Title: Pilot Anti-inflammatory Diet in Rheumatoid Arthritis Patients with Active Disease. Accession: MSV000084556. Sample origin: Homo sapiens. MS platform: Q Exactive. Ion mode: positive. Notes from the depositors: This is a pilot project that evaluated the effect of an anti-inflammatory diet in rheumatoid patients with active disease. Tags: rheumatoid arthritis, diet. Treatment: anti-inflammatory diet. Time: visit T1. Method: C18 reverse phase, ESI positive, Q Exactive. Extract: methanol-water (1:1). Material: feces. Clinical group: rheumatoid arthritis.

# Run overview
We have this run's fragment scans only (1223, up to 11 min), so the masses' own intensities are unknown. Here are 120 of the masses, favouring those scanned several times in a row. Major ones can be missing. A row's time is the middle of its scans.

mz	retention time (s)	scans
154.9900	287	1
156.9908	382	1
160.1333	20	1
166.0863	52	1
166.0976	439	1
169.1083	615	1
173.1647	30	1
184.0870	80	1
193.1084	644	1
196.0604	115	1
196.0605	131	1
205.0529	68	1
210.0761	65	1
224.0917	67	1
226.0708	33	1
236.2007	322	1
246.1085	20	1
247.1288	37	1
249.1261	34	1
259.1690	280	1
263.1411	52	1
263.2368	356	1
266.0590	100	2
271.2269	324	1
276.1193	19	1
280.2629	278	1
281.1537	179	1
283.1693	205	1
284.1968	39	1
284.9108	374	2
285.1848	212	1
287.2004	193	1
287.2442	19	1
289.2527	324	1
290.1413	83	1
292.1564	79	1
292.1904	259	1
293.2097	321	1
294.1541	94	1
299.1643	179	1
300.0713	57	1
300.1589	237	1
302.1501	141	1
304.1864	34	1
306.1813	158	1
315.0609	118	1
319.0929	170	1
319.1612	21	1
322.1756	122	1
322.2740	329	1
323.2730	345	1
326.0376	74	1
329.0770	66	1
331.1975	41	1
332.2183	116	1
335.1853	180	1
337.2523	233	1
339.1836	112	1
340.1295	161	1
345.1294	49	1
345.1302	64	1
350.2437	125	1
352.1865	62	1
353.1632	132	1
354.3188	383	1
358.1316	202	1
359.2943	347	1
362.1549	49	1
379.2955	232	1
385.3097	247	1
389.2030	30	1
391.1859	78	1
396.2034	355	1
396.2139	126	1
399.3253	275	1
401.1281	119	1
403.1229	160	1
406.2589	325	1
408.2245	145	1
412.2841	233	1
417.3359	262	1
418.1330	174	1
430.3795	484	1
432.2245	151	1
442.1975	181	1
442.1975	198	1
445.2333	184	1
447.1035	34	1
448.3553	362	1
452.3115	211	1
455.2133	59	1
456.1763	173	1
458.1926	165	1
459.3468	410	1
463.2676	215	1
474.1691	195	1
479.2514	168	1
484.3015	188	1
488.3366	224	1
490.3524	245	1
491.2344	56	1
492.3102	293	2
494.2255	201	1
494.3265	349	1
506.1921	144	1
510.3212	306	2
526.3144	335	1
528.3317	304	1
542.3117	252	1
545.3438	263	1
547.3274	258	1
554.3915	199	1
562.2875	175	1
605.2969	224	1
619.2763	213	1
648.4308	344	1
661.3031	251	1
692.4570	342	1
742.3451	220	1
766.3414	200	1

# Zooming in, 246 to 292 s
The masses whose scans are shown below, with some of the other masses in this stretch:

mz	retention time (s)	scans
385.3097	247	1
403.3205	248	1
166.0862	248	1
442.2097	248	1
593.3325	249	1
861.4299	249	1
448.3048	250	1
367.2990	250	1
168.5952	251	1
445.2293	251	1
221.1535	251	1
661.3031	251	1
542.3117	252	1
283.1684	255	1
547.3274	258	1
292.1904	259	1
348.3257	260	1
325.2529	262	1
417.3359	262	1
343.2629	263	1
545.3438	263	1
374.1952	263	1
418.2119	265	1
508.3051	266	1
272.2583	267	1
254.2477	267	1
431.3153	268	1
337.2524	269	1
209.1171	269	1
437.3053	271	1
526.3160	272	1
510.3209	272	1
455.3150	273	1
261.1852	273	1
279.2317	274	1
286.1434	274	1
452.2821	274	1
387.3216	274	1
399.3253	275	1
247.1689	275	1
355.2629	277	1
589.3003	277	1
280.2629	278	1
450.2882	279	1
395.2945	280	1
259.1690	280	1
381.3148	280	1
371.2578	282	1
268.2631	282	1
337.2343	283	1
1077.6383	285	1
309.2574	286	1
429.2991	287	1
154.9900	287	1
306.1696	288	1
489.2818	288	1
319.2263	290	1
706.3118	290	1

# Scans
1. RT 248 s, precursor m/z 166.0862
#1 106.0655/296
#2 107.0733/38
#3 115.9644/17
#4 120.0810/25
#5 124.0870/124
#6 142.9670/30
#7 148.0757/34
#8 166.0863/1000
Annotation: Ion C9H12NO2+, likely [M+H]+ of C9H11NO2; structure open.
Peak formulas, by exact mass: 166.0863 C9H12NO2+ precursor; 148.0757 C9H10NO+ loss of H2O; 120.0810 C8H10N+ loss of CH2O2; 107.0733 C7H9N+•; 106.0655 C7H8N+ loss of C2H4O2
Structure candidates for C9H11NO2 [M+H]+, most likely first: 3-(3-aminophenyl)propanoic acid, Nc1cccc(CCC(=O)O)c1, p=0.21; 3-(4-Aminophenyl)propionic acid, Nc1ccc(CCC(=O)O)cc1, p=0.04; none of these, p=0.75

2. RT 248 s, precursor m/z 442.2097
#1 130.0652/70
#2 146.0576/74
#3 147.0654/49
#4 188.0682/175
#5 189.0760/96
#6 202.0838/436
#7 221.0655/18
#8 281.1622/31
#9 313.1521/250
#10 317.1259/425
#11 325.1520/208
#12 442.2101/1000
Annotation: Ion C25H29N3NaO3+, likely [M+Na]+ of C25H29N3O3; structure open.
Peak formulas, by exact mass: 442.2101 C25H29N3NaO3+ precursor; 325.1520 C17H22N2NaO3+; 317.1259 C18H18N2NaO2+; 313.1521 C16H22N2NaO3+; 281.1622 C16H22N2NaO+; 202.0838 C10H13NNaO2+; 189.0760 C9H12NNaO2+•; 188.0682 C9H11NNaO2+; 146.0576 C7H9NNaO+; 130.0652 C9H8N+

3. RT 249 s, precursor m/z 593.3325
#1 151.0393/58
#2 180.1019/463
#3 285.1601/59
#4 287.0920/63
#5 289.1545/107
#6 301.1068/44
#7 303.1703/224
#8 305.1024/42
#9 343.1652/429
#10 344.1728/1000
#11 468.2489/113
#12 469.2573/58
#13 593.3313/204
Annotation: Tentatively Urobilinogen, CCC1=C(C)C(Cc2[nH]c(Cc3[nH]c(CC4NC(=O)C(C)=C4CC)c(C)c3CCC(=O)O)c(CCC(=O)O)c2C)NC1=O (C33H44N4O6, [M+H]+). Likely class: Tetrapyrroles and derivatives.
Peak formulas, by exact mass: 593.3313 C33H45N4O6+ precursor; 468.2489 C26H34N3O5+; 344.1728 C19H24N2O4+•; 343.1652 C19H23N2O4+; 305.1024 C16H17O6+; 303.1703 C17H23N2O3+; 301.1068 C17H17O5+; 289.1545 C16H21N2O3+; 287.0920 C16H15O5+; 285.1601 C17H21N2O2+; 180.1019 C10H14NO2+; 151.0393 C8H7O3+
Structure candidates for C33H44N4O6 [M+H]+, most likely first: Urobilinogen, CCC1=C(C)C(Cc2[nH]c(Cc3[nH]c(CC4NC(=O)C(C)=C4CC)c(C)c3CCC(=O)O)c(CCC(=O)O)c2C)NC1=O, p=0.59; CCC=C(C)C(Cc1[nH]c(C=C2N=C(CC3NC(=O)C(C)=C3CC)C(C)=C2CCC(=O)O)c(CCC(=O)O)c1C)NC=O, p=0.05; none of these, p=0.36

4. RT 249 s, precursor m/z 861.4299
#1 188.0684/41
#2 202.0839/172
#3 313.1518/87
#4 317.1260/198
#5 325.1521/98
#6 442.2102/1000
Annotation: Appears at about the same time as scan 2, and together they fit one molecule, C25H29N3O3, as [M+Na]+ there and [2M+Na]+ here. The ion is then C50H58N6NaO6+.
Peak formulas, by exact mass: 202.0839 C10H13NNaO2+; 188.0684 C9H11NNaO2+

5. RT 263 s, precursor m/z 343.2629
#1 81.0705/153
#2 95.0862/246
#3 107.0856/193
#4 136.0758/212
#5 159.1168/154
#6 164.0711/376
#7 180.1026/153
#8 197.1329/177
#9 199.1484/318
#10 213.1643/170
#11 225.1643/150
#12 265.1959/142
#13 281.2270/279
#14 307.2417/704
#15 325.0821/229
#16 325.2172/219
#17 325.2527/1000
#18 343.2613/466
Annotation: Ion formula probably C23H35O2+.
Peak formulas, by exact mass: 343.2613 C23H35O2+ precursor; 325.2527 C23H33O+ loss of H2O; 307.2417 C23H31+ loss of 2 H2O; 281.2270 C21H29+ loss of C2H6O2; 265.1959 C20H25+; 225.1643 C17H21+; 213.1643 C16H21+; 199.1484 C15H19+; 197.1329 C15H17+; 159.1168 C12H15+; 107.0856 C8H11+; 95.0862 C7H11+; 81.0705 C6H9+

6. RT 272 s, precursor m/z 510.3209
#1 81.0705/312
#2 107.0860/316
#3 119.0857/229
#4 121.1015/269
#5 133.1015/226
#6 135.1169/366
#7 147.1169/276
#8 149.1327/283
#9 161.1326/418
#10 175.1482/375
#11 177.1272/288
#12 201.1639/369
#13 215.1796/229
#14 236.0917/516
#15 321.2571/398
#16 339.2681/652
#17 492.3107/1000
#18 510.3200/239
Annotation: Ion formula probably C31H44NO5+.
Peak formulas, by exact mass: 510.3200 C31H44NO5+ precursor; 492.3107 C31H42NO4+ loss of H2O; 339.2681 C24H35O+; 321.2571 C24H33+; 236.0917 C12H14NO4+; 215.1796 C16H23+; 201.1639 C15H21+; 177.1272 C12H17O+; 175.1482 C13H19+; 161.1326 C12H17+; 149.1327 C11H17+; 147.1169 C11H15+; 135.1169 C10H15+; 133.1015 C10H13+; 121.1015 C9H13+; 119.0857 C9H11+; 107.0860 C8H11+; 81.0705 C6H9+

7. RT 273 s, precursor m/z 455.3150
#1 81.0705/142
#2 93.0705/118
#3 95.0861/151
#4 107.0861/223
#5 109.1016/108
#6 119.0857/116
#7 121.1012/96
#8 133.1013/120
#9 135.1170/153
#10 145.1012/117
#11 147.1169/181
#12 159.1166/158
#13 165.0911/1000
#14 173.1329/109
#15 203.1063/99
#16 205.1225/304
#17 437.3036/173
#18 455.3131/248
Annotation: Composition C29H43O4+; not identified further.
Peak formulas, by exact mass: 455.3131 C29H43O4+ precursor; 205.1225 C13H17O2+; 203.1063 C13H15O2+; 173.1329 C13H17+; 165.0911 C10H13O2+; 159.1166 C12H15+; 147.1169 C11H15+; 145.1012 C11H13+; 135.1170 C10H15+; 133.1013 C10H13+; 121.1012 C9H13+; 119.0857 C9H11+; 109.1016 C8H13+; 107.0861 C8H11+; 95.0861 C7H11+; 93.0705 C7H9+; 81.0705 C6H9+

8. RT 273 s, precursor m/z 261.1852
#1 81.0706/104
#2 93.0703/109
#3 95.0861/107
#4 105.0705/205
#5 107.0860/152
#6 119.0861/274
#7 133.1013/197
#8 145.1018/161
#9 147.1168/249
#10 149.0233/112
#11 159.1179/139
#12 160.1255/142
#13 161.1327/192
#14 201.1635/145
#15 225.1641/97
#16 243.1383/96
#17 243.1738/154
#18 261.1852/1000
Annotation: Composition C17H25O2+; not identified further.
Peak formulas, by exact mass: 261.1852 C17H25O2+ precursor; 243.1738 C17H23O+ loss of H2O; 225.1641 C17H21+ loss of 2 H2O; 201.1635 C15H21+ loss of C2H4O2; 161.1327 C12H17+; 160.1255 C12H16+•; 159.1179 C12H15+; 147.1168 C11H15+; 145.1018 C11H13+; 133.1013 C10H13+; 119.0861 C9H11+; 107.0860 C8H11+; 105.0705 C8H9+; 95.0861 C7H11+; 93.0703 C7H9+; 81.0706 C6H9+

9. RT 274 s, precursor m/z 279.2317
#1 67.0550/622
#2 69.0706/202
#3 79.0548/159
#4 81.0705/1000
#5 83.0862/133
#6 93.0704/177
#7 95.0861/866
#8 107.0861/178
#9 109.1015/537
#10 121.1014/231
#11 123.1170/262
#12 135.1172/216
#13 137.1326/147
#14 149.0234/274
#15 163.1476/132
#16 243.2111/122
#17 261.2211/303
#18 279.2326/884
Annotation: Composition C18H31O2+; not identified further. Likely class: Fatty Acyls.
Peak formulas, by exact mass: 279.2326 C18H31O2+ precursor; 261.2211 C18H29O+ loss of H2O; 243.2111 C18H27+ loss of 2 H2O; 163.1476 C12H19+; 137.1326 C10H17+; 135.1172 C10H15+; 123.1170 C9H15+; 121.1014 C9H13+; 109.1015 C8H13+; 107.0861 C8H11+; 95.0861 C7H11+; 93.0704 C7H9+; 83.0862 C6H11+; 81.0705 C6H9+; 79.0548 C6H7+; 69.0706 C5H9+; 67.0550 C5H7+

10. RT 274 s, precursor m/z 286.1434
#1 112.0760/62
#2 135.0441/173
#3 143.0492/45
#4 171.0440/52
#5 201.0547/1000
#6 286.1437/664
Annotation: Putatively Piperine (C17H19NO3, [M+H]+): c12cc(C=CC=CC(=O)N3CCCCC3)ccc1OCO2. Compound class: Alkaloids and derivatives.
Peak formulas, by exact mass: 286.1437 C17H20NO3+ precursor; 201.0547 C12H9O3+ loss of C5H11N; 171.0440 C11H7O2+; 143.0492 C10H7O+; 135.0441 C8H7O2+; 112.0760 C6H10NO+

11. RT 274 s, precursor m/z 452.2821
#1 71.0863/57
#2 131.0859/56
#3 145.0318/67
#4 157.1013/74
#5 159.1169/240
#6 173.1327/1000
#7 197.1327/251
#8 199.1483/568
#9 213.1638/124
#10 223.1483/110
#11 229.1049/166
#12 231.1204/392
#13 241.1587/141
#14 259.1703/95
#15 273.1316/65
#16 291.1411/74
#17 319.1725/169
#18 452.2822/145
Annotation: Level 4: C25H42NO4S+.
Peak formulas, by exact mass: 452.2822 C25H42NO4S+ precursor; 319.1725 C19H27O2S+; 291.1411 C17H23O2S+; 259.1703 C17H23O2+; 241.1587 C17H21O+; 231.1204 C15H19S+; 229.1049 C15H17S+; 223.1483 C17H19+; 213.1638 C16H21+; 199.1483 C15H19+; 197.1327 C15H17+; 173.1327 C13H17+; 159.1169 C12H15+; 157.1013 C12H13+; 145.0318 C6H9O2S+; 131.0859 C10H11+; 71.0863 C5H11+

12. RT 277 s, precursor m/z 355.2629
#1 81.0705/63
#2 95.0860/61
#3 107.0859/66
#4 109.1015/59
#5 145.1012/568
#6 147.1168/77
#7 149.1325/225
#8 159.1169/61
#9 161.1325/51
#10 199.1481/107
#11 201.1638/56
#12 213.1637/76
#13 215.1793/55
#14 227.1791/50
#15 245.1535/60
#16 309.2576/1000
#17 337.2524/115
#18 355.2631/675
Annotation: Composition C24H35O2+; not identified further. Likely class: Steroids and steroid derivatives.
Peak formulas, by exact mass: 355.2631 C24H35O2+ precursor; 337.2524 C24H33O+ loss of H2O; 309.2576 C23H33+ loss of CH2O2; 245.1535 C16H21O2+; 227.1791 C17H23+; 215.1793 C16H23+; 213.1637 C16H21+; 201.1638 C15H21+; 199.1481 C15H19+; 161.1325 C12H17+; 159.1169 C12H15+; 149.1325 C11H17+; 147.1168 C11H15+; 145.1012 C11H13+; 109.1015 C8H13+; 107.0859 C8H11+; 95.0860 C7H11+; 81.0705 C6H9+

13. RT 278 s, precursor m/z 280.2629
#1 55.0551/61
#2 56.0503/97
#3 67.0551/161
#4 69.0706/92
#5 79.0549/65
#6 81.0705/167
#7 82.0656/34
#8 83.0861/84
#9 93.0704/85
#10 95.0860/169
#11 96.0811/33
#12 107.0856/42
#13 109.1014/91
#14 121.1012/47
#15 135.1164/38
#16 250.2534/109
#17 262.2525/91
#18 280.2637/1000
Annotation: Composition C18H34NO+; not identified further.
Peak formulas, by exact mass: 280.2637 C18H34NO+ precursor; 262.2525 C18H32N+ loss of H2O; 250.2534 C17H32N+ loss of CH2O; 135.1164 C10H15+; 121.1012 C9H13+; 109.1014 C8H13+; 107.0856 C8H11+; 96.0811 C6H10N+; 95.0860 C7H11+; 93.0704 C7H9+; 83.0861 C6H11+; 82.0656 C5H8N+; 81.0705 C6H9+; 79.0549 C6H7+; 69.0706 C5H9+; 67.0551 C5H7+; 56.0503 C3H6N+; 55.0551 C4H7+

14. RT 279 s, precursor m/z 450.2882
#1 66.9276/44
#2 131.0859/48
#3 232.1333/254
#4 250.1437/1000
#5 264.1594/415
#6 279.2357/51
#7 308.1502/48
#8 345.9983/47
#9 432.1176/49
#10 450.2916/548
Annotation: Formula candidates: C25H41ClN3O2+, score 0.08.

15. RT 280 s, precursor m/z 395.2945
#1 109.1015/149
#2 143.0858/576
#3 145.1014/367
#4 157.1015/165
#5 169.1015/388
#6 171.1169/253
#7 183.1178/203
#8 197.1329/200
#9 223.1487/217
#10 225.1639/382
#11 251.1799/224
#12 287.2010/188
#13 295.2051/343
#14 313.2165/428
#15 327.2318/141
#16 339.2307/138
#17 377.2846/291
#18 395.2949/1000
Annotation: Composition C27H39O2+; not identified further. Likely class: Steroids and steroid derivatives.
Peak formulas, by exact mass: 395.2949 C27H39O2+ precursor; 377.2846 C27H37O+ loss of H2O; 327.2318 C22H31O2+ loss of C5H8; 313.2165 C21H29O2+ loss of C6H10; 295.2051 C21H27O+; 287.2010 C19H27O2+; 251.1799 C19H23+; 225.1639 C17H21+; 223.1487 C17H19+; 197.1329 C15H17+; 183.1178 C14H15+; 171.1169 C13H15+; 169.1015 C13H13+; 157.1015 C12H13+; 145.1014 C11H13+; 143.0858 C11H11+; 109.1015 C8H13+

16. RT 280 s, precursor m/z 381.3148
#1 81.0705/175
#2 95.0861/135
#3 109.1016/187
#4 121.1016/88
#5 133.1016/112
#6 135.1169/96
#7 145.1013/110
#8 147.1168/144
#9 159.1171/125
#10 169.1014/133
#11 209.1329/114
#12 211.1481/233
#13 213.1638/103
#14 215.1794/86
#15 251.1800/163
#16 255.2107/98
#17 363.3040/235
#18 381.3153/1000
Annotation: Composition C27H41O+; not identified further. Likely class: Steroids and steroid derivatives. May be an in-source fragment.
Peak formulas, by exact mass: 381.3153 C27H41O+ precursor; 363.3040 C27H39+ loss of H2O; 255.2107 C19H27+; 251.1800 C19H23+; 215.1794 C16H23+; 213.1638 C16H21+; 211.1481 C16H19+; 209.1329 C16H17+; 169.1014 C13H13+; 159.1171 C12H15+; 147.1168 C11H15+; 145.1013 C11H13+; 135.1169 C10H15+; 133.1016 C10H13+; 121.1016 C9H13+; 109.1016 C8H13+; 95.0861 C7H11+; 81.0705 C6H9+

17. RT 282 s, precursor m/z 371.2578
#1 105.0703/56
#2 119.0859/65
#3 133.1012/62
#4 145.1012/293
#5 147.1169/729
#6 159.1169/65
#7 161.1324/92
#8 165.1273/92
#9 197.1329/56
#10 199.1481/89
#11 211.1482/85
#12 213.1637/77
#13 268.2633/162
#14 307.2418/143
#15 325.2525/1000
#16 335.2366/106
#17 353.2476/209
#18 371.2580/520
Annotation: Composition C24H35O3+; not identified further. Likely class: Steroids and steroid derivatives.
Peak formulas, by exact mass: 371.2580 C24H35O3+ precursor; 353.2476 C24H33O2+ loss of H2O; 335.2366 C24H31O+ loss of 2 H2O; 325.2525 C23H33O+ loss of CH2O2; 307.2418 C23H31+ loss of CH2O2 + H2O; 213.1637 C16H21+; 211.1482 C16H19+; 199.1481 C15H19+; 197.1329 C15H17+; 165.1273 C11H17O+; 161.1324 C12H17+; 159.1169 C12H15+; 147.1169 C11H15+; 145.1012 C11H13+; 133.1012 C10H13+; 119.0859 C9H11+; 105.0703 C8H9+

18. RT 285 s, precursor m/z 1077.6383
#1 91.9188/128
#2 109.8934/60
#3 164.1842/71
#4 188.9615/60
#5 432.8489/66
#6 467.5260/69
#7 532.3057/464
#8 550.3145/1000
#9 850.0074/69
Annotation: Ion formula probably C62H90N2NaO12+. This ion alone may not settle the call. Much of the strong signal is not assigned to this ion.

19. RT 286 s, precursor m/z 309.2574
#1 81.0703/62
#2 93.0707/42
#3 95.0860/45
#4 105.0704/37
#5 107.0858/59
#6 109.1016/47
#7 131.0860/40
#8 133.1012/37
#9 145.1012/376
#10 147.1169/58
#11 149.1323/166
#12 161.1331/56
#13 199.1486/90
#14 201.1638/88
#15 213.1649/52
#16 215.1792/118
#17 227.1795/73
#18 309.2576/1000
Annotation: Composition C23H33+; not identified further. May be an in-source fragment.
Peak formulas, by exact mass: 309.2576 C23H33+ precursor; 227.1795 C17H23+ loss of C6H10; 215.1792 C16H23+ loss of C7H10; 213.1649 C16H21+ loss of C7H12; 201.1638 C15H21+; 199.1486 C15H19+; 161.1331 C12H17+; 149.1323 C11H17+; 147.1169 C11H15+; 145.1012 C11H13+; 133.1012 C10H13+; 131.0860 C10H11+; 109.1016 C8H13+; 107.0858 C8H11+; 105.0704 C8H9+; 95.0860 C7H11+; 93.0707 C7H9+; 81.0703 C6H9+

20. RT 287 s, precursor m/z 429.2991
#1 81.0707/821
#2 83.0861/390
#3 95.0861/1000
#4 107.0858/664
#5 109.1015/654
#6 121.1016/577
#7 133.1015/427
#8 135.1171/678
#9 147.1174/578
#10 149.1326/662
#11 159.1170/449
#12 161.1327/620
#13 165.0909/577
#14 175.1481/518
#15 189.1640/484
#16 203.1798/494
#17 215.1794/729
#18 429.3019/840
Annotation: Composition C27H41O4+; not identified further. Likely class: Steroids and steroid derivatives.
Peak formulas, by exact mass: 429.3019 C27H41O4+ precursor; 215.1794 C16H23+; 203.1798 C15H23+; 189.1640 C14H21+; 175.1481 C13H19+; 165.0909 C10H13O2+; 161.1327 C12H17+; 159.1170 C12H15+; 149.1326 C11H17+; 147.1174 C11H15+; 135.1171 C10H15+; 133.1015 C10H13+; 121.1016 C9H13+; 109.1015 C8H13+; 107.0858 C8H11+; 95.0861 C7H11+; 83.0861 C6H11+; 81.0707 C6H9+

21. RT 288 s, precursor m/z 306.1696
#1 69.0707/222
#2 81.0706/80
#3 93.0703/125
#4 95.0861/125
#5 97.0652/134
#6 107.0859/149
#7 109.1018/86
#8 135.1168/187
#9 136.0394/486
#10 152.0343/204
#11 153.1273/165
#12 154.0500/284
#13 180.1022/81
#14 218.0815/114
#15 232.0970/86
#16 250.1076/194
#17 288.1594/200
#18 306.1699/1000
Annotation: Ion C17H24NO4+, likely [M+H]+ of C17H23NO4; structure open. Likely class: Benzene and substituted derivatives.
Peak formulas, by exact mass: 306.1699 C17H24NO4+ precursor; 288.1594 C17H22NO3+ loss of H2O; 250.1076 C13H16NO4+ loss of C4H8; 232.0970 C13H14NO3+ loss of C4H10O; 218.0815 C12H12NO3+ loss of C5H12O; 180.1022 C10H14NO2+; 154.0500 C7H8NO3+; 153.1273 C10H17O+; 152.0343 C7H6NO3+; 136.0394 C7H6NO2+; 135.1168 C10H15+; 109.1018 C8H13+; 107.0859 C8H11+; 97.0652 C6H9O+; 95.0861 C7H11+; 93.0703 C7H9+; 81.0706 C6H9+; 69.0707 C5H9+

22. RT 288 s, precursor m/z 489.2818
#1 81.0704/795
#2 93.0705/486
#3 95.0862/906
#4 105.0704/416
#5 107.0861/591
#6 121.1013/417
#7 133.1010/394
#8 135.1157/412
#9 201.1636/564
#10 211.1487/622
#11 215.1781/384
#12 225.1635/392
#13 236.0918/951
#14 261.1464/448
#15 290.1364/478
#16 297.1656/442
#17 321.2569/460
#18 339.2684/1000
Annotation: Ion formula probably C26H42NaO7+.
Peak formulas, by exact mass: 339.2684 C24H35O+; 261.1464 C14H22NaO3+; 225.1635 C17H21+; 211.1487 C16H19+; 201.1636 C15H21+; 133.1010 C10H13+; 121.1013 C9H13+; 107.0861 C8H11+; 105.0704 C8H9+; 95.0862 C7H11+; 93.0705 C7H9+; 81.0704 C6H9+

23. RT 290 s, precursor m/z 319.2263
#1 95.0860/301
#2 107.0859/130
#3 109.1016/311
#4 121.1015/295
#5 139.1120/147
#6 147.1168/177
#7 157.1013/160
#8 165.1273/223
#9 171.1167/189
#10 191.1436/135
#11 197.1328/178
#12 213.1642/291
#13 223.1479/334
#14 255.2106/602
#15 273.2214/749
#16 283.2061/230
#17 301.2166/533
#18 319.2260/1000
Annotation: Composition C20H31O3+; not identified further. Likely class: Prenol lipids.
Peak formulas, by exact mass: 319.2260 C20H31O3+ precursor; 301.2166 C20H29O2+ loss of H2O; 283.2061 C20H27O+ loss of 2 H2O; 273.2214 C19H29O+ loss of CH2O2; 255.2106 C19H27+ loss of CH2O2 + H2O; 223.1479 C17H19+; 213.1642 C16H21+; 191.1436 C13H19O+; 171.1167 C13H15+; 165.1273 C11H17O+; 157.1013 C12H13+; 147.1168 C11H15+; 139.1120 C9H15O+; 121.1015 C9H13+; 109.1016 C8H13+; 107.0859 C8H11+; 95.0860 C7H11+

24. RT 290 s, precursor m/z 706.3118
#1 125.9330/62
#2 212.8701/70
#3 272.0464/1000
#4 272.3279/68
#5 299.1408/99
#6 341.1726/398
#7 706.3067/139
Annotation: Formula candidates: C27H59NNaO12P2S+, score 0.78. If right, neutral C27H59NO12P2S, [M+Na]+.

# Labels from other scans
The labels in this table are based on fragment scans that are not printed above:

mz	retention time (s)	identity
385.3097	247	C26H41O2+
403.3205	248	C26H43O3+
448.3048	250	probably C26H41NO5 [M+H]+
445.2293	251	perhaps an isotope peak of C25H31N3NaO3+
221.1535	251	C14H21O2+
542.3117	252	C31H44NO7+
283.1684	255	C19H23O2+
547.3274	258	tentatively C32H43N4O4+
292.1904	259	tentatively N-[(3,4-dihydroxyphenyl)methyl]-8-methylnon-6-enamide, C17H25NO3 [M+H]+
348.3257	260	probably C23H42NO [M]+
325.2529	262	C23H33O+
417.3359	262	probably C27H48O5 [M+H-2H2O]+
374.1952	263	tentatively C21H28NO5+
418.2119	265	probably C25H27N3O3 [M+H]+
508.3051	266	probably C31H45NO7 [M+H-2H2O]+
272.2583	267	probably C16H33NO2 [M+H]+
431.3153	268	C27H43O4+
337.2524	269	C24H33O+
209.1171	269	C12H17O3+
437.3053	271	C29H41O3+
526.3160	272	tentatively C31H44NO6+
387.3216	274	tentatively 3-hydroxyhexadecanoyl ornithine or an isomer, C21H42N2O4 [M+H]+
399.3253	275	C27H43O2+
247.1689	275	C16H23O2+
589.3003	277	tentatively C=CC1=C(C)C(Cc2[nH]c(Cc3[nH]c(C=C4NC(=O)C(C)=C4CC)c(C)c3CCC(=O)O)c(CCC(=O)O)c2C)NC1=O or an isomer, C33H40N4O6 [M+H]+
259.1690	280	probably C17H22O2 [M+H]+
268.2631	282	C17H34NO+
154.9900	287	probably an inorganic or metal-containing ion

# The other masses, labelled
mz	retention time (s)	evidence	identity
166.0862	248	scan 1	probably C9H11NO2 [M+H]+
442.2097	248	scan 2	probably C25H29N3O3 [M+Na]+
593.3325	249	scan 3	tentatively Urobilinogen, C33H44N4O6 [M+H]+
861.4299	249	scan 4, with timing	probably [2M+Na]+ of the molecule that gives 442.2097 (C25H29N3O3)
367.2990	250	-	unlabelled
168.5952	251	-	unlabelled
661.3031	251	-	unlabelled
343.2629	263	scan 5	tentatively C23H35O2+
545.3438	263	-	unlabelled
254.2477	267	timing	probably [M+H-H2O]+ of the molecule that gives 272.2583 (C16H33NO2)
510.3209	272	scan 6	tentatively C31H44NO5+
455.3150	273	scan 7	C29H43O4+
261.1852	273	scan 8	C17H25O2+
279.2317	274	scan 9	C18H31O2+
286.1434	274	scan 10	putatively Piperine, C17H19NO3 [M+H]+
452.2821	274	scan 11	C25H42NO4S+
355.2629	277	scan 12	C24H35O2+
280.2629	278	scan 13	C18H34NO+
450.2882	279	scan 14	unlabelled
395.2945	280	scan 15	C27H39O2+
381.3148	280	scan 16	C27H41O+
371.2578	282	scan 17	C24H35O3+
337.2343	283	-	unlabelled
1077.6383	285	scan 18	tentatively C62H90N2NaO12+ (the spectrum may be mixed)
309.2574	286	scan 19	probably C23H33+
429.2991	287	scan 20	C27H41O4+
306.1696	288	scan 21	probably C17H23NO4 [M+H]+
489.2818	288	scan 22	tentatively C26H42NaO7+
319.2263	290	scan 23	C20H31O3+
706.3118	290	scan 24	unlabelled

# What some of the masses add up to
- At 248 s, 2 masses probably come from one molecule, C25H29N3O3: 442.2097 [M+Na]+ and 861.4299 [2M+Na]+.
- At 267 s, 2 masses probably come from one molecule, C16H33NO2: 272.2583 [M+H]+ and 254.2477 [M+H-H2O]+.